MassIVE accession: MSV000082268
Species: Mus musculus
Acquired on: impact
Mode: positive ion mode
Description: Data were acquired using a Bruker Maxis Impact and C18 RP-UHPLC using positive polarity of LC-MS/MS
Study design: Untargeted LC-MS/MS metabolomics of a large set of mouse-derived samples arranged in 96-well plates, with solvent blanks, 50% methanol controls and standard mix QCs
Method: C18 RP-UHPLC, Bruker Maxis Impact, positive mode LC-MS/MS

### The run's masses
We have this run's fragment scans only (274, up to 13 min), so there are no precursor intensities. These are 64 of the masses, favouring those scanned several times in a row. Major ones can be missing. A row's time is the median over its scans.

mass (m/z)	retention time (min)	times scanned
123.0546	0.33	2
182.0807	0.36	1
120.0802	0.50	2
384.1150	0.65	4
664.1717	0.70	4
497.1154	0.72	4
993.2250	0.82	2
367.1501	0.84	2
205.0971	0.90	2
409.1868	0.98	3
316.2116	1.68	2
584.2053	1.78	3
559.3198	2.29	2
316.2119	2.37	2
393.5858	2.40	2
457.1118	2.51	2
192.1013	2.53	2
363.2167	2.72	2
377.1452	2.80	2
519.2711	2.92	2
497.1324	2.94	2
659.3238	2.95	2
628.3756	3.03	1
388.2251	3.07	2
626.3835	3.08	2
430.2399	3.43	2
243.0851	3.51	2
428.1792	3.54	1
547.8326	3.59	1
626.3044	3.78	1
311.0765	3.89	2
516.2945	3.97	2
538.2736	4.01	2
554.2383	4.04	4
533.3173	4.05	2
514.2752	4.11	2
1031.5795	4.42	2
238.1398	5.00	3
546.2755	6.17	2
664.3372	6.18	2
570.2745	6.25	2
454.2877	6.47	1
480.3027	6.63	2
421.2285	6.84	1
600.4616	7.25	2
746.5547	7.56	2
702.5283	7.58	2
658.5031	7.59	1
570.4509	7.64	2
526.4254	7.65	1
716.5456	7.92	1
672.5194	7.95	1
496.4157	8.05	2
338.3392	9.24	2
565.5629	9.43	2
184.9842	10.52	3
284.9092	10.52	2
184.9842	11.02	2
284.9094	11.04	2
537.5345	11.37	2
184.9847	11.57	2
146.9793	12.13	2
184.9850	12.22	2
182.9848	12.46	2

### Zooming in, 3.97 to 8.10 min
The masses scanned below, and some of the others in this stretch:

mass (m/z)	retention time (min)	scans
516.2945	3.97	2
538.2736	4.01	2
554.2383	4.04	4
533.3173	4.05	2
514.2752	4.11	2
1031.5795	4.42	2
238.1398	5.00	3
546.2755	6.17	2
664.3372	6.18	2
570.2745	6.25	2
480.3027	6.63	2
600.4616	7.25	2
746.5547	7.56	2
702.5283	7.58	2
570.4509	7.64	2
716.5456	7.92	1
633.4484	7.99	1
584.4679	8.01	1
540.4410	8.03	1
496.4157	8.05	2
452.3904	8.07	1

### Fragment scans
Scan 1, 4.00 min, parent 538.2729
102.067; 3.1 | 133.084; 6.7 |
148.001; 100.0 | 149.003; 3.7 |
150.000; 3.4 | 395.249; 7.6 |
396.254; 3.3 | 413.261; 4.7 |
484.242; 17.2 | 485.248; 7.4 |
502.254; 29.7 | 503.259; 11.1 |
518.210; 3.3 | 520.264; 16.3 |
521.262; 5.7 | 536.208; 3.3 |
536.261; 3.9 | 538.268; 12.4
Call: C26H45NNaO7S+; most likely C26H45NO7S as [M+Na]+. No structure assigned. Likely class: Steroids and steroid derivatives. This scan alone may not settle the call.
Fragment ions:
  413.261 = C24H38NaO4+
  520.264 = C26H43NNaO6S+

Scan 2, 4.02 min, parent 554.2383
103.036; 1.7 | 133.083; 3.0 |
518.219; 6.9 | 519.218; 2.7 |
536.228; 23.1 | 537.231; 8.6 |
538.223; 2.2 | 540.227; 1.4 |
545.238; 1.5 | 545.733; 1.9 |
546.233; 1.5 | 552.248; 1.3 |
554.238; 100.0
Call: Neutral losses: H2O to 536.228, 2 H2O to 518.219. Formula: undetermined. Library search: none.

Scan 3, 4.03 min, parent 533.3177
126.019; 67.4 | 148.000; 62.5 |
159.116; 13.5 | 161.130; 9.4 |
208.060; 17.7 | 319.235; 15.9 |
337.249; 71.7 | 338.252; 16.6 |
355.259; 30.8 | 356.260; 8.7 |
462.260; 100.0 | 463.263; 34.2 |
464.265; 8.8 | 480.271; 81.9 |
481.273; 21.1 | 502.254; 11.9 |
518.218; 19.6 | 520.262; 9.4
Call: Comes out with scan 1, and the two masses fit one molecule, C26H45NO7S, as [M+Na]+ there and [M+NH4]+ here. [M+NH4]+ of C26H45NO7S; a weak lead is taurohyocholic acid, CC(CCC(=O)NCCS(=O)(=O)O)C1CCC2C3C(O)C(O)C4CC(O)CCC4(C)C3CCC12C or something close to it. This scan alone may not settle the call.
Ranked candidates for C26H45NO7S [M+NH4]+:
  taurohyocholic acid, CC(CCC(=O)NCCS(=O)(=O)O)C1CCC2C3C(O)C(O)C4CC(O)CCC4(C)C3CCC12C, p=0.32
  CC(CCC(=O)NCCS(=O)(=O)O)C1CCC2C3(O)CCC4CC(O)CCC4(C)C3CC(O)C12C, p=0.08
  CC(CCC(=O)NCCS(=O)(=O)O)C1CCC2C3C(O)CC4CC(O)CCC4(C)C3(O)CCC12C, p=0.03
  none of these, p=0.57
Fragment ions:
  126.019 = C5H4NO3+
  159.116 = C12H15+
  161.130 = C12H17+
  208.060 = C10H10NO4+
  319.235 = C19H31N2O2+
  480.271 = C26H42NO5S+

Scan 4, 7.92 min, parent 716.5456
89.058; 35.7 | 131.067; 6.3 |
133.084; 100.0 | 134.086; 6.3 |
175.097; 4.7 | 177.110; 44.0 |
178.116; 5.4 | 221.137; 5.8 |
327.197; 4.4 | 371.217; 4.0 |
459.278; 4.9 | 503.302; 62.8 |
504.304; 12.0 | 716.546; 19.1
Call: C36H78NO12+; most likely C36H74O12 as [M+NH4]+. No structure assigned.
Ranked candidates for C36H74O12 [M+NH4]+:
  CCCCCCCCCCCCCCOCCOCCOCCOCCOCCOCCOCCOCCOCCOCCOCCO, p=0.46
  none of these, p=0.54
Fragment ions:
  89.058 = C4H9O2+
  133.084 = C6H13O3+
  175.097 = C8H15O4+
  177.110 = C8H17O4+
  221.137 = C10H21O5+
  371.217 = C23H31O4+
  459.278 = C20H43O11+
  503.302 = C22H47O12+
  716.546 = C36H78NO12+ precursor

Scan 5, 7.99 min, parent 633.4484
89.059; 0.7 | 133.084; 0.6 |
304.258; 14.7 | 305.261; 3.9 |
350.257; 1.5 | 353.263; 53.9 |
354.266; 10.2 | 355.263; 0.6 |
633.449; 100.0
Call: Tentative formulas, best first: C34H66O8P+ 0.19. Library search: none.

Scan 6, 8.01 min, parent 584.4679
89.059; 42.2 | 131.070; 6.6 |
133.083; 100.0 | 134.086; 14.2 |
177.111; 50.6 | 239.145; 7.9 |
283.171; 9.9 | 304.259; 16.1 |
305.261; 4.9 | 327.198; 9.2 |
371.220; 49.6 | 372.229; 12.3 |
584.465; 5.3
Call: Ion formula C30H66NO9+; adduct and structure open. Much of the strong signal is not assigned to this ion.

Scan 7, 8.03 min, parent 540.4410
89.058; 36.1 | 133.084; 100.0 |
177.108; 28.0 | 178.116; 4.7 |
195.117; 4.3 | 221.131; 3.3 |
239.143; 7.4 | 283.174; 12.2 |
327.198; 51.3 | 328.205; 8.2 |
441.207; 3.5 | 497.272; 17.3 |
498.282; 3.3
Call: [M+NH4]+ of C28H58O8; a weak lead is CCCCCCCCCCCCCCOCCOCCOCCOCCOCCOCCOCCO or something close to it.
Fragment ions:
  195.117 = C15H15+
  283.174 = C12H27O7+
  327.198 = C14H31O8+

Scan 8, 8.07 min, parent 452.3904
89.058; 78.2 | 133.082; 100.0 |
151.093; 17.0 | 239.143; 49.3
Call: C24H54NO6+; most likely C24H50O6 as [M+NH4]+. No structure assigned.

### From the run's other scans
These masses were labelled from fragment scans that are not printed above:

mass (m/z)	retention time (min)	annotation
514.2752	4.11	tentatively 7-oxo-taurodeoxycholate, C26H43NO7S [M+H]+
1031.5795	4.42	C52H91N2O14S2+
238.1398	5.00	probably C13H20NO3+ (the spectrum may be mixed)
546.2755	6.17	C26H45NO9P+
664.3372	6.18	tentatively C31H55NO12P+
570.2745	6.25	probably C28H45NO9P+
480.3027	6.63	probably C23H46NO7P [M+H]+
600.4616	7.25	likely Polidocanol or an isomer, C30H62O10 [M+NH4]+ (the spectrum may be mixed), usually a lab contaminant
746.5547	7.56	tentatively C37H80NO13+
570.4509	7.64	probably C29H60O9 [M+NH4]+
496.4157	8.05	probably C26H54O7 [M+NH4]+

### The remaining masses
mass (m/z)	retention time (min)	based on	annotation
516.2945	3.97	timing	probably [M+H]+ of the molecule that gives 533.3173 (tentatively taurohyocholic acid or an isomer)
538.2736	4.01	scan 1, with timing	probably [M+Na]+ of the molecule that gives 533.3173 (tentatively taurohyocholic acid or an isomer)
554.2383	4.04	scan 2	no label
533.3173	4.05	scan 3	tentatively taurohyocholic acid or an isomer, C26H45NO7S [M+NH4]+
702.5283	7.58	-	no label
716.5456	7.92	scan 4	probably C36H74O12 [M+NH4]+
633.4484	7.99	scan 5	no label
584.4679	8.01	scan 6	probably C30H66NO9+ (the spectrum may be mixed)
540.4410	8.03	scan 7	tentatively CCCCCCCCCCCCCCOCCOCCOCCOCCOCCOCCOCCO or an isomer, C28H58O8 [M+NH4]+, usually a lab contaminant
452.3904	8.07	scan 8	probably C24H50O6 [M+NH4]+

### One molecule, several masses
- At 4.05 min, 3 masses probably come from one molecule, tentatively taurohyocholic acid or an isomer (C26H45NO7S): 533.3173 [M+NH4]+, 516.2945 [M+H]+ and 538.2736 [M+Na]+.